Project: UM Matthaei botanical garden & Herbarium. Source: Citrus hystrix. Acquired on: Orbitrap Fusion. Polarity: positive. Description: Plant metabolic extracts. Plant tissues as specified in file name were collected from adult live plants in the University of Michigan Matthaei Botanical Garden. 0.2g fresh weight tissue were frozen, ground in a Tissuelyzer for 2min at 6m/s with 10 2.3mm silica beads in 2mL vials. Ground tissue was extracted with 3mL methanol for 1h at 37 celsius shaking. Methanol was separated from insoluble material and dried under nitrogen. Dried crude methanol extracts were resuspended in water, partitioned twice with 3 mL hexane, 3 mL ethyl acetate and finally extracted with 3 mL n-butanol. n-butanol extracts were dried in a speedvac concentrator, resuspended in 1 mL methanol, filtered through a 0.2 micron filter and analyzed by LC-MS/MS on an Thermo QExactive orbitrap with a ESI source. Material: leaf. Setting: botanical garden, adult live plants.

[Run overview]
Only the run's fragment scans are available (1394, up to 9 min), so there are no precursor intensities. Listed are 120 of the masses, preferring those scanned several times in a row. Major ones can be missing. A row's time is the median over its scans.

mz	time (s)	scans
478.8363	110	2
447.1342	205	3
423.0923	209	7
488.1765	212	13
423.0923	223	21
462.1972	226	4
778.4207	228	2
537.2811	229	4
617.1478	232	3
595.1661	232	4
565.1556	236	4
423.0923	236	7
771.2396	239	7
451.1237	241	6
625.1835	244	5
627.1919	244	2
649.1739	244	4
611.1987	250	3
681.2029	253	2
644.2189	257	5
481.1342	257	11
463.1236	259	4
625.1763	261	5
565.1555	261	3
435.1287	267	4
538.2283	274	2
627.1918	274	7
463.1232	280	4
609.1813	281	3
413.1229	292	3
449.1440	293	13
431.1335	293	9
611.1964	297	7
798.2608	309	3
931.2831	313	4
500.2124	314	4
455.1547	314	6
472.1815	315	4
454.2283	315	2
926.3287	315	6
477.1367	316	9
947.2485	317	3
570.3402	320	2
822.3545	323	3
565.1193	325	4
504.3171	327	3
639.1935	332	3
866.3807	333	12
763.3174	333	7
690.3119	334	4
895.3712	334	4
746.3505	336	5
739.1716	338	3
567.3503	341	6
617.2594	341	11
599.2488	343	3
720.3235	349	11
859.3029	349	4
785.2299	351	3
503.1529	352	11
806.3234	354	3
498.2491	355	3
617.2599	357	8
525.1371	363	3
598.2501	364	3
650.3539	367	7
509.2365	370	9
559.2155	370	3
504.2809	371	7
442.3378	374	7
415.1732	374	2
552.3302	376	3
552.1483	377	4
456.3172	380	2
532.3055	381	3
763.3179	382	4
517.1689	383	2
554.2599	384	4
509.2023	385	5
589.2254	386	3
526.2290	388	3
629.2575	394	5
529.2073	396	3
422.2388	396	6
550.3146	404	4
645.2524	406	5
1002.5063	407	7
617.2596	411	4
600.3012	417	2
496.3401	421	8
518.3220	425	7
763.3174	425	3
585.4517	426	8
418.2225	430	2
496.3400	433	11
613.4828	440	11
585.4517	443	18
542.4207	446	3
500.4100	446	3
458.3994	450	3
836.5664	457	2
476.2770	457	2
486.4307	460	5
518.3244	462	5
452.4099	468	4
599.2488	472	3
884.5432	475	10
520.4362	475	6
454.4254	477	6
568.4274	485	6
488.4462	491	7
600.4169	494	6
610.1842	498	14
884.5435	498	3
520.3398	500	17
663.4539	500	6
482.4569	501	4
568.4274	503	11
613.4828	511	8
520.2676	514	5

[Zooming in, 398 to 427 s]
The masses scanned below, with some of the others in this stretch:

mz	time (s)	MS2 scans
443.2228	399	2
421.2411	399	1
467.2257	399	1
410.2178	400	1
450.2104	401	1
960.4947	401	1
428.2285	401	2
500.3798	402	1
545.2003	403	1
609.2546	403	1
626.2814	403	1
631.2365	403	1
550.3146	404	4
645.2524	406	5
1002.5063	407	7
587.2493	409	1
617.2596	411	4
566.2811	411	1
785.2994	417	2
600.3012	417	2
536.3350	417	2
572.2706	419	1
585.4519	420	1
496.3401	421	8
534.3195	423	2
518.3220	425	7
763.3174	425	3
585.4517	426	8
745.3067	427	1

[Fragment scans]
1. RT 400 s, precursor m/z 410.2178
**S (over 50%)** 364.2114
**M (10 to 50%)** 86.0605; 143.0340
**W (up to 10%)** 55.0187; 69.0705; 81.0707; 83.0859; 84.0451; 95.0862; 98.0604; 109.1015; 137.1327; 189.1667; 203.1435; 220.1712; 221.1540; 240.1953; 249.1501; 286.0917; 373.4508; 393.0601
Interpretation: Best ion formula, uncertain: C21H32NO7+.
Peaks: 55.0187 C3H3O+; 69.0705 C5H9+; 81.0707 C6H9+; 83.0859 C6H11+; 86.0605 C4H8NO+; 98.0604 C5H8NO+; 109.1015 C8H13+; 137.1327 C10H17+; 143.0340 C6H7O4+; 221.1540 C14H21O2+; 286.0917 C12H16NO7+; 364.2114 C20H30NO5+

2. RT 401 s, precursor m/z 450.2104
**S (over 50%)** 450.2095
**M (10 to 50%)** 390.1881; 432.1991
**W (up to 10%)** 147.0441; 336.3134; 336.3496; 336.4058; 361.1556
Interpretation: Mass differences fit H2O to 432.1991. Ranked ion formulas (unconfirmed): C21H33NNaO8+ 0.86. If right, neutral C21H33NO8, [M+Na]+. If C21H33NNaO8+: fragment formulas: 432.1991 C21H31NNaO7+, 390.1881 C19H29NNaO6+, 147.0441 C9H7O2+.

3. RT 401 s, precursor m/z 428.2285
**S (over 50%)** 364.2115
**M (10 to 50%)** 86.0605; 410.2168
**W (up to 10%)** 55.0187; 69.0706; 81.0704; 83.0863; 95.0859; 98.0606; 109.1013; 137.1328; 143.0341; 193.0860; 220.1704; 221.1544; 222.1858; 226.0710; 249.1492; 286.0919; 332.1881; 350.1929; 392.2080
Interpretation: Best ion formula, uncertain: C21H34NO8+.
Peaks: 86.0605 C4H8NO+; 109.1013 C8H13+; 137.1328 C10H17+; 143.0341 C6H7O4+; 249.1492 C15H21O3+; 286.0919 C12H16NO7+; 364.2115 C20H30NO5+; 392.2080 C21H30NO6+; 410.2168 C21H32NO7+

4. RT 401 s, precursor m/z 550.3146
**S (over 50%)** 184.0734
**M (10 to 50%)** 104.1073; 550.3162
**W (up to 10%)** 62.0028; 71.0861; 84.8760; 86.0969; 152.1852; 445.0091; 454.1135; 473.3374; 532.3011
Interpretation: Ion formula C26H49NO9P+; adduct and structure open. Likely class: Glycerophospholipids.
Peaks: 104.1073 C5H14NO+; 184.0734 C5H15NO4P+; 550.3162 precursor

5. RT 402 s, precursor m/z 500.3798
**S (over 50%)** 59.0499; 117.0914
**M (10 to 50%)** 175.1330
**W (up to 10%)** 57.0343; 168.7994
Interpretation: Likely PPG (8), CC(O)COC(C)COC(C)COC(C)COC(C)COC(C)COC(C)COC(C)CO (C24H50O9, [M+NH4]+). Likely class: Organooxygen compounds.
Peaks: 57.0343 C3H5O+; 59.0499 C3H7O+; 117.0914 C6H13O2+; 175.1330 C9H19O3+
Candidates for C24H50O9 [M+NH4]+, with the chance of each: PPG (8), CC(O)COC(C)COC(C)COC(C)COC(C)COC(C)COC(C)COC(C)CO (0.72); CC(O)COC(C)COC(C)COC(C)COCC(C)OCC(C)OCC(C)OCC(C)O (0.06); other (0.22)

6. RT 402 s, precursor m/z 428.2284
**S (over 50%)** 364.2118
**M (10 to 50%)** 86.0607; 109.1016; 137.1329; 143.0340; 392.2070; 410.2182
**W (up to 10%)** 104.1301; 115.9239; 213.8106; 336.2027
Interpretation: Best ion formula, uncertain: C21H34NO8+.
Peaks: 86.0607 C4H8NO+; 109.1016 C8H13+; 137.1329 C10H17+; 143.0340 C6H7O4+; 336.2027 C15H30NO7+; 364.2118 C20H30NO5+; 392.2070 C21H30NO6+; 410.2182 C21H32NO7+

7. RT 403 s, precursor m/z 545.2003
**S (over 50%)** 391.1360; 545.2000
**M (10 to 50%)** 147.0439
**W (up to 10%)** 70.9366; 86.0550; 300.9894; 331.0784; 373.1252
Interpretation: Best ion formula, uncertain: C26H34NaO11+.
Peaks: 147.0439 C9H7O2+; 331.0784 C15H16NaO7+; 373.1252 C18H22NaO7+; 391.1360 C18H24NaO8+; 545.2000 precursor

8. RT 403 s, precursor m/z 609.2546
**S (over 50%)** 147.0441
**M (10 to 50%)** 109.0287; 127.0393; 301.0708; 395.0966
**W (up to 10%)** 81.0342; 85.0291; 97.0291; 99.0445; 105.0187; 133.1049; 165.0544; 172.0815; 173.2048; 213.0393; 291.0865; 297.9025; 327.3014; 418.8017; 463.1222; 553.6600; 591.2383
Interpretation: Ion formula C30H41O13+; adduct and structure open.
Peaks: 97.0291 C5H5O2+; 109.0287 C6H5O2+; 127.0393 C6H7O3+; 147.0441 C9H7O2+; 165.0544 C9H9O3+; 301.0708 C16H13O6+; 395.0966 C18H19O10+

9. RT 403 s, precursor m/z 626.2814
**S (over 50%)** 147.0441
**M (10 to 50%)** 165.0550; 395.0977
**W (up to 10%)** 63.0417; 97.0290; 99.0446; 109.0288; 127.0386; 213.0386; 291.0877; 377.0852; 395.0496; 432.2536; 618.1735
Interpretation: C30H44NO13+; most likely C30H40O13 as [M+NH4]+. No structure assigned.
Peaks: 109.0288 C6H5O2+; 127.0386 C6H7O3+; 147.0441 C9H7O2+; 165.0550 C9H9O3+; 395.0977 C18H19O10+

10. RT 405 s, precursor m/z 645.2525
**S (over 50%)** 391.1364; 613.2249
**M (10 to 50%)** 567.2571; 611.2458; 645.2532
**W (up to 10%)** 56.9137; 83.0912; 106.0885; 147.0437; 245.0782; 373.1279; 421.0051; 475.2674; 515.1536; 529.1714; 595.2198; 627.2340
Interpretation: C31H42NaO13+; most likely C31H42O13 as [M+Na]+. No structure assigned.
Peaks: 245.0782 C12H14NaO4+; 391.1364 C18H24NaO8+; 515.1536 C24H28NaO11+; 567.2571 C30H40NaO9+; 613.2249 C30H38NaO12+; 645.2532 precursor

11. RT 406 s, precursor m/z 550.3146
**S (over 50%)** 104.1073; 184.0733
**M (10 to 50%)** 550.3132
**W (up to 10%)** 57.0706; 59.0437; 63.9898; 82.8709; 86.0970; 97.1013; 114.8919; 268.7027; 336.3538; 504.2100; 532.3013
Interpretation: Ion formula C26H49NO9P+; adduct and structure open. Likely class: Glycerophospholipids.
Peaks: 86.0970 C5H12N+; 104.1073 C5H14NO+; 184.0733 C5H15NO4P+; 550.3132 precursor

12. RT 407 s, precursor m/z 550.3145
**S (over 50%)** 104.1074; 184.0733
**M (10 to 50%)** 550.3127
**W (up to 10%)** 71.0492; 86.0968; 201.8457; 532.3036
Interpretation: Ion formula C26H49NO9P+; adduct and structure open. Likely class: Glycerophospholipids.
Peaks: 86.0968 C5H12N+; 104.1074 C5H14NO+; 184.0733 C5H15NO4P+; 532.3036 C26H47NO8P+; 550.3127 precursor

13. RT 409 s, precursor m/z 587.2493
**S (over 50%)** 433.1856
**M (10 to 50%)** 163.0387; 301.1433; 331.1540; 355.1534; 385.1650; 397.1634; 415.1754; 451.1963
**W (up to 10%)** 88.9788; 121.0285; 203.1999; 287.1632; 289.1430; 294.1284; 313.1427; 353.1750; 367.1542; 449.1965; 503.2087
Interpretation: C31H39O11+; most likely C31H38O11 as [M+H]+. No structure assigned. Likely class: Flavonoids.
Peaks: 121.0285 C7H5O2+; 163.0387 C9H7O3+; 289.1430 C17H21O4+; 301.1433 C18H21O4+; 313.1427 C19H21O4+; 331.1540 C19H23O5+; 353.1750 C22H25O4+; 355.1534 C21H23O5+; 367.1542 C22H23O5+; 385.1650 C22H25O6+; 415.1754 C23H27O7+; 433.1856 C23H29O8+; 449.1965 C27H29O6+; 451.1963 C23H31O9+

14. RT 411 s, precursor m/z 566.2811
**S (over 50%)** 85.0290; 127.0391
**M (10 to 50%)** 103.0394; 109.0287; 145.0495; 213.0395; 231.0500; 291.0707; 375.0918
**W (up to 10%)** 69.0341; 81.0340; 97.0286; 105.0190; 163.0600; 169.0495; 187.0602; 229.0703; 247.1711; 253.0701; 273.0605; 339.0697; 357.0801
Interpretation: C25H44NO13+; most likely C25H40O13 as [M+NH4]+. No structure assigned.
Peaks: 81.0340 C5H5O+; 85.0290 C4H5O2+; 97.0286 C5H5O2+; 103.0394 C4H7O3+; 105.0190 C3H5O4+; 109.0287 C6H5O2+; 127.0391 C6H7O3+; 145.0495 C6H9O4+; 163.0600 C6H11O5+; 169.0495 C8H9O4+; 187.0602 C8H11O5+; 213.0395 C9H9O6+; 229.0703 C10H13O6+; 231.0500 C9H11O7+; 253.0701 C12H13O6+; 273.0605 C11H13O8+; 291.0707 C11H15O9+

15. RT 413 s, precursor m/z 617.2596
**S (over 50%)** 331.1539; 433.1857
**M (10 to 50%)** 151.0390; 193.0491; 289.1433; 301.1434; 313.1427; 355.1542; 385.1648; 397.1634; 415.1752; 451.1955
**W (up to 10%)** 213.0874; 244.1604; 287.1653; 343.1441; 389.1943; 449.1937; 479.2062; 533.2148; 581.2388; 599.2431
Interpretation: C32H41O12+; most likely C32H40O12 as [M+H]+. No structure assigned.
Peaks: 151.0390 C8H7O3+; 193.0491 C10H9O4+; 287.1653 C18H23O3+; 289.1433 C17H21O4+; 301.1434 C18H21O4+; 313.1427 C19H21O4+; 331.1539 C19H23O5+; 355.1542 C21H23O5+; 385.1648 C22H25O6+; 415.1752 C23H27O7+; 433.1857 C23H29O8+; 451.1955 C23H31O9+; 479.2062 C28H31O7+; 581.2388 C32H37O10+

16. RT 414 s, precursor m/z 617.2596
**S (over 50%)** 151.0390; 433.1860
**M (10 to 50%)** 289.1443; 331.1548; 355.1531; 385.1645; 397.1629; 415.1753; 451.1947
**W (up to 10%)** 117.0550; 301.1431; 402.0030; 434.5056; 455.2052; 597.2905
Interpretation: C32H41O12+; most likely C32H40O12 as [M+H]+. No structure assigned.
Peaks: 117.0550 C5H9O3+; 151.0390 C8H7O3+; 289.1443 C17H21O4+; 301.1431 C18H21O4+; 331.1548 C19H23O5+; 355.1531 C21H23O5+; 385.1645 C22H25O6+; 415.1753 C23H27O7+; 433.1860 C23H29O8+; 455.2052 C26H31O7+

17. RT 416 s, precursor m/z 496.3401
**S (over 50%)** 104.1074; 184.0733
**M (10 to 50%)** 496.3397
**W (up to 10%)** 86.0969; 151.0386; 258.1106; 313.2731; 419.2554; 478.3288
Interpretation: Lipid: LPC 16:0 (C24H50NO7P, [M+H]+). The spectrum gives chain length, not branching or attachment site.
Peaks: 86.0969 C5H12N+; 104.1074 C5H14NO+; 184.0733 C5H15NO4P+; 478.3288 C24H49NO6P+; 496.3397 precursor

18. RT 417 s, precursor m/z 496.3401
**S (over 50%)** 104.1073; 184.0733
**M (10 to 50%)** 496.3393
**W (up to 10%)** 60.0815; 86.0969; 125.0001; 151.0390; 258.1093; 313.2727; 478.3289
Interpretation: Level 3: LPC 16:0 | C24H50NO7P | [M+H]+. The spectrum gives chain length, not branching or attachment site.
Peaks: 86.0969 C5H12N+; 104.1073 C5H14NO+; 184.0733 C5H15NO4P+; 478.3289 C24H49NO6P+; 496.3393 precursor

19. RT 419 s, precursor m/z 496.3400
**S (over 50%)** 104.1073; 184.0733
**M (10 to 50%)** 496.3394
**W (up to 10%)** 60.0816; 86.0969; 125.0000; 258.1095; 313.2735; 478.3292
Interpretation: LPC 16:0, C24H50NO7P, [M+H]+; lysophosphatidylcholine by its class-specific fragments. The spectrum gives chain length, not branching or attachment site.
Peaks: 86.0969 C5H12N+; 104.1073 C5H14NO+; 184.0733 C5H15NO4P+; 478.3292 C24H49NO6P+; 496.3394 precursor

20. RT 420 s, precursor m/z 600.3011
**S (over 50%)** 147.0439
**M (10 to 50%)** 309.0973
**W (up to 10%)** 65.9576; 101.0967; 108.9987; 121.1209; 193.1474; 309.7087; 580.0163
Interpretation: Best ion formula, uncertain: C29H46NO12+.
Peaks: 101.0967 C6H13O+; 147.0439 C9H7O2+; 309.0973 C15H17O7+

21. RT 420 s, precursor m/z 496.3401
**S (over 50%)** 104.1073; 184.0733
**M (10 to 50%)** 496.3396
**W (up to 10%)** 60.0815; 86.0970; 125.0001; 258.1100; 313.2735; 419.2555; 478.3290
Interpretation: Level 3: LPC 16:0 | C24H50NO7P | [M+H]+.
Peaks: 86.0970 C5H12N+; 104.1073 C5H14NO+; 184.0733 C5H15NO4P+; 478.3290 C24H49NO6P+; 496.3396 precursor

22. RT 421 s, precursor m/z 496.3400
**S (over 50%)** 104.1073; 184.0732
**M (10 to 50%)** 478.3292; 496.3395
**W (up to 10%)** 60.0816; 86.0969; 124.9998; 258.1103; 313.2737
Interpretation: Fragments are those of a lysophosphatidylcholine. Mass fits LPC 16:0, C24H50NO7P, as [M+H]+. Branching and the place of the chain on the backbone are not determined.
Peaks: 86.0969 C5H12N+; 104.1073 C5H14NO+; 184.0732 C5H15NO4P+; 478.3292 C24H49NO6P+; 496.3395 precursor

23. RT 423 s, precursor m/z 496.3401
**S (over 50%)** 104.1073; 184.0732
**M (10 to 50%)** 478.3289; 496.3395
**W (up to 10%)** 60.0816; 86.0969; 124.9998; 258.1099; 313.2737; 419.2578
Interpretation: Lipid: LPC 16:0 (C24H50NO7P, [M+H]+).
Peaks: 86.0969 C5H12N+; 104.1073 C5H14NO+; 184.0732 C5H15NO4P+; 478.3289 C24H49NO6P+; 496.3395 precursor

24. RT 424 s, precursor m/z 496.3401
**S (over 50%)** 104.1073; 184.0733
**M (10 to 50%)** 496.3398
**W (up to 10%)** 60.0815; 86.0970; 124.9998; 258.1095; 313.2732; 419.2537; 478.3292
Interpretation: Lipid: LPC 16:0 (C24H50NO7P, [M+H]+).
Peaks: 86.0970 C5H12N+; 104.1073 C5H14NO+; 184.0733 C5H15NO4P+; 478.3292 C24H49NO6P+; 496.3398 precursor

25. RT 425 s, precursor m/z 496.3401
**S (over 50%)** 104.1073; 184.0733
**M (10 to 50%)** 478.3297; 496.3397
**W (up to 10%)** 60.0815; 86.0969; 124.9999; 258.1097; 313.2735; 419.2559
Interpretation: [M+H]+ of LPC 16:0, C24H50NO7P (rule-based lipid annotation).
Peaks: 86.0969 C5H12N+; 104.1073 C5H14NO+; 184.0733 C5H15NO4P+; 478.3297 C24H49NO6P+; 496.3397 precursor

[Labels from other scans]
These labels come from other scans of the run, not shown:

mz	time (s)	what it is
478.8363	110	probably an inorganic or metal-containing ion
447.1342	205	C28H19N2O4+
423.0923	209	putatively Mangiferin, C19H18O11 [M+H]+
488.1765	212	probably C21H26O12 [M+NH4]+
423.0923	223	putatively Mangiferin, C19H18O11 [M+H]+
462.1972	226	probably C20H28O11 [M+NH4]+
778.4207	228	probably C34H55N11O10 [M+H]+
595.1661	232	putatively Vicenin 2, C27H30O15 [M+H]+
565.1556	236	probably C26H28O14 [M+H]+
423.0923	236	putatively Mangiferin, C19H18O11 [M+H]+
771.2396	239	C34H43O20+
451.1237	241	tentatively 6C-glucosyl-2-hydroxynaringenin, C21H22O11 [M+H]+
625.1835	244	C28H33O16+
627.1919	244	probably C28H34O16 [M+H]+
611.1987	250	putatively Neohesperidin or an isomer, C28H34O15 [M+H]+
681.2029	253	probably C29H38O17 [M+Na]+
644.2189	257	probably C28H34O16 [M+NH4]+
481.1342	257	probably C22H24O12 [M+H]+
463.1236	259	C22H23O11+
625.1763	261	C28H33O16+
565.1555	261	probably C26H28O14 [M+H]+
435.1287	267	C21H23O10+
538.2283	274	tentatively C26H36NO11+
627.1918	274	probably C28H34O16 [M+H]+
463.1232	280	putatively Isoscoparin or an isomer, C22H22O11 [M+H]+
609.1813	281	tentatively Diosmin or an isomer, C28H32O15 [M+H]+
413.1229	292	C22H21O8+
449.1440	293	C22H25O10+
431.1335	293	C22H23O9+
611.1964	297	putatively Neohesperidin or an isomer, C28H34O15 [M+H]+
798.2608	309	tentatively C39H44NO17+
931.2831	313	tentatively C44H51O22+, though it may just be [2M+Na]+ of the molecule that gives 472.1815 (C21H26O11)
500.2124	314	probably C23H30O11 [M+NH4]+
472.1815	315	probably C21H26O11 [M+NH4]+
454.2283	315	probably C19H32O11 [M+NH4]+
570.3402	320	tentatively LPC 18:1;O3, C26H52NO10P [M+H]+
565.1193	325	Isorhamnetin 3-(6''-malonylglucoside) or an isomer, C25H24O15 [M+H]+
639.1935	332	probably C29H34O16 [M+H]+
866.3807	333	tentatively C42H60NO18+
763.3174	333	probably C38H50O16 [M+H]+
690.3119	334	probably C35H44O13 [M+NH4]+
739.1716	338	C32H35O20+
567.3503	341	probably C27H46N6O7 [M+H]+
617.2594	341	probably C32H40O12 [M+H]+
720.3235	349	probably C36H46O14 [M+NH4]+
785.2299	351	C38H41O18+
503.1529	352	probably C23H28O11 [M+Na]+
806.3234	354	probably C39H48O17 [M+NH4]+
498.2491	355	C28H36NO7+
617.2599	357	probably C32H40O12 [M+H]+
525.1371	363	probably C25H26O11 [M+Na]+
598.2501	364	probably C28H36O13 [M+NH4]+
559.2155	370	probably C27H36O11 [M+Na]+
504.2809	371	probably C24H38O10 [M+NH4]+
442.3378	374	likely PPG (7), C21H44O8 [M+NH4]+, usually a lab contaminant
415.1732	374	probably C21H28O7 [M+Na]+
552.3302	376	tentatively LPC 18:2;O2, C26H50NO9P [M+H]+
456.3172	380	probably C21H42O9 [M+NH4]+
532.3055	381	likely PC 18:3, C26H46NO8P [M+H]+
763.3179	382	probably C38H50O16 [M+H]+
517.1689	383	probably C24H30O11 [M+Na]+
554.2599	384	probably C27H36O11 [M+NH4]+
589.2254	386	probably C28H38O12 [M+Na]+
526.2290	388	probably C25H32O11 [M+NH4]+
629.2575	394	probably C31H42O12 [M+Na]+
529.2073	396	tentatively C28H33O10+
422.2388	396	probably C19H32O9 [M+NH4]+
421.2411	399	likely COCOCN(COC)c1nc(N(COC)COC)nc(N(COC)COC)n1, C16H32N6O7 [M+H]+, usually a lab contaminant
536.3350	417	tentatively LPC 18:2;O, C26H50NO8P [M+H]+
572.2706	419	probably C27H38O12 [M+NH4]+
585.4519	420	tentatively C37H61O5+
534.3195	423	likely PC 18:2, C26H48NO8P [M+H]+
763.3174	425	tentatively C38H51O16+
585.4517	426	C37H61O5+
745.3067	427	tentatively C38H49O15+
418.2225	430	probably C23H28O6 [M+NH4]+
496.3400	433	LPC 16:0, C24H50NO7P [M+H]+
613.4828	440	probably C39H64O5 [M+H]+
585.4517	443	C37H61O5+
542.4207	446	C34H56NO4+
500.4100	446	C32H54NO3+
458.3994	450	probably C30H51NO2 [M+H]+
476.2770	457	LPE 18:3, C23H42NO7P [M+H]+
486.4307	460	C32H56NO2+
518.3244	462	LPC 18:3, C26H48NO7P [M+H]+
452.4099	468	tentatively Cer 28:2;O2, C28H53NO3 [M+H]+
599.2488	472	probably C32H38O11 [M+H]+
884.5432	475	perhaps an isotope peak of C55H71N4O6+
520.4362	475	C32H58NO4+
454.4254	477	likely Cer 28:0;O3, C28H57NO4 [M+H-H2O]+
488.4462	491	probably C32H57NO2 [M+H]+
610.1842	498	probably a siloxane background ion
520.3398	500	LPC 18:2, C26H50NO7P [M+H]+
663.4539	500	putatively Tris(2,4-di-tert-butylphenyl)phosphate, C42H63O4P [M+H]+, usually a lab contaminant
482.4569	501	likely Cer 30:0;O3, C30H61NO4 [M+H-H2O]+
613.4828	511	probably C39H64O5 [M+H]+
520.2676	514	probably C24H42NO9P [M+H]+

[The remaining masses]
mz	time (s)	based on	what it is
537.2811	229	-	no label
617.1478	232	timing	probably [M+Na]+ of the molecule that gives 595.1661 (putatively Vicenin 2)
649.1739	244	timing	probably [M+Na]+ of the molecule that gives 627.1919 (C28H34O16)
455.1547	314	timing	probably [M+H]+ of the molecule that gives 472.1815 (C21H26O11)
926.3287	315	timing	probably [2M+NH4]+ of the molecule that gives 472.1815 (C21H26O11)
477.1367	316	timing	probably [M+Na]+ of the molecule that gives 472.1815 (C21H26O11)
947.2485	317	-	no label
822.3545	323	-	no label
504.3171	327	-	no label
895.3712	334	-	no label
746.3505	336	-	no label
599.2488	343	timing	probably [M+H-H2O]+ of the molecule that gives 617.2594 (C32H40O12)
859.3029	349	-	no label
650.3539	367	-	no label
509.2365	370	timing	probably [M+Na]+ of the molecule that gives 504.2809 (C24H38O10)
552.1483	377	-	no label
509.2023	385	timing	probably [M+H]+ of the molecule that gives 526.2290 (C25H32O11)
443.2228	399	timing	probably [M+Na]+ of the molecule that gives 421.2411 (likely COCOCN(COC)c1nc(N(COC)COC)nc(N(COC)COC)n1), usually a lab contaminant
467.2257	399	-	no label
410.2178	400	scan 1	tentatively C21H32NO7+
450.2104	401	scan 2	no label
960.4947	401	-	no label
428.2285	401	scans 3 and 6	tentatively C21H34NO8+
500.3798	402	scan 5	likely PPG (8), C24H50O9 [M+NH4]+, usually a lab contaminant
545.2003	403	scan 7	tentatively C26H34NaO11+
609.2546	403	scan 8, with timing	probably [M+H]+ of the molecule that gives 626.2814 (C30H40O13)
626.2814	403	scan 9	probably C30H40O13 [M+NH4]+
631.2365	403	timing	probably [M+Na]+ of the molecule that gives 626.2814 (C30H40O13)
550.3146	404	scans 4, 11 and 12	C26H49NO9P+
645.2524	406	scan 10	probably C31H42O13 [M+Na]+
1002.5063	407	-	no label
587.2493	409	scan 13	probably C31H38O11 [M+H]+
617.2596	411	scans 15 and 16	probably C32H40O12 [M+H]+
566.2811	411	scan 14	probably C25H40O13 [M+NH4]+
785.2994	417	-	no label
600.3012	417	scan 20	tentatively C29H46NO12+
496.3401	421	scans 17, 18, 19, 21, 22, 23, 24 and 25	LPC 16:0, C24H50NO7P [M+H]+
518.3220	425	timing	probably [M+Na]+ of the molecule that gives 496.3401 (LPC 16:0)
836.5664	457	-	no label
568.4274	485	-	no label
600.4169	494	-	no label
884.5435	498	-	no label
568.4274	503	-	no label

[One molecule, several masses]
- At 232 s, 2 masses probably come from one molecule, putatively Vicenin 2 (C27H30O15): 595.1661 [M+H]+ and 617.1478 [M+Na]+.
- At 244 s, 2 masses probably come from one molecule, C28H34O16: 627.1919 [M+H]+ and 649.1739 [M+Na]+.
- At 315 s, 4 masses probably come from one molecule, C21H26O11: 472.1815 [M+NH4]+, 455.1547 [M+H]+, 477.1367 [M+Na]+ and 926.3287 [2M+NH4]+.
- At 341 s, 2 masses probably come from one molecule, C32H40O12: 617.2594 [M+H]+ and 599.2488 [M+H-H2O]+.
- At 371 s, 2 masses probably come from one molecule, C24H38O10: 504.2809 [M+NH4]+ and 509.2365 [M+Na]+.
- At 388 s, 2 masses probably come from one molecule, C25H32O11: 526.2290 [M+NH4]+ and 509.2023 [M+H]+.
- At 399 s, 2 masses probably come from one molecule, likely COCOCN(COC)c1nc(N(COC)COC)nc(N(COC)COC)n1 (C16H32N6O7), usually a lab contaminant: 421.2411 [M+H]+ and 443.2228 [M+Na]+.
- At 403 s, 3 masses probably come from one molecule, C30H40O13: 626.2814 [M+NH4]+, 609.2546 [M+H]+ and 631.2365 [M+Na]+.
- At 421 s, 2 masses probably come from one molecule, LPC 16:0 (C24H50NO7P): 496.3401 [M+H]+ and 518.3220 [M+Na]+.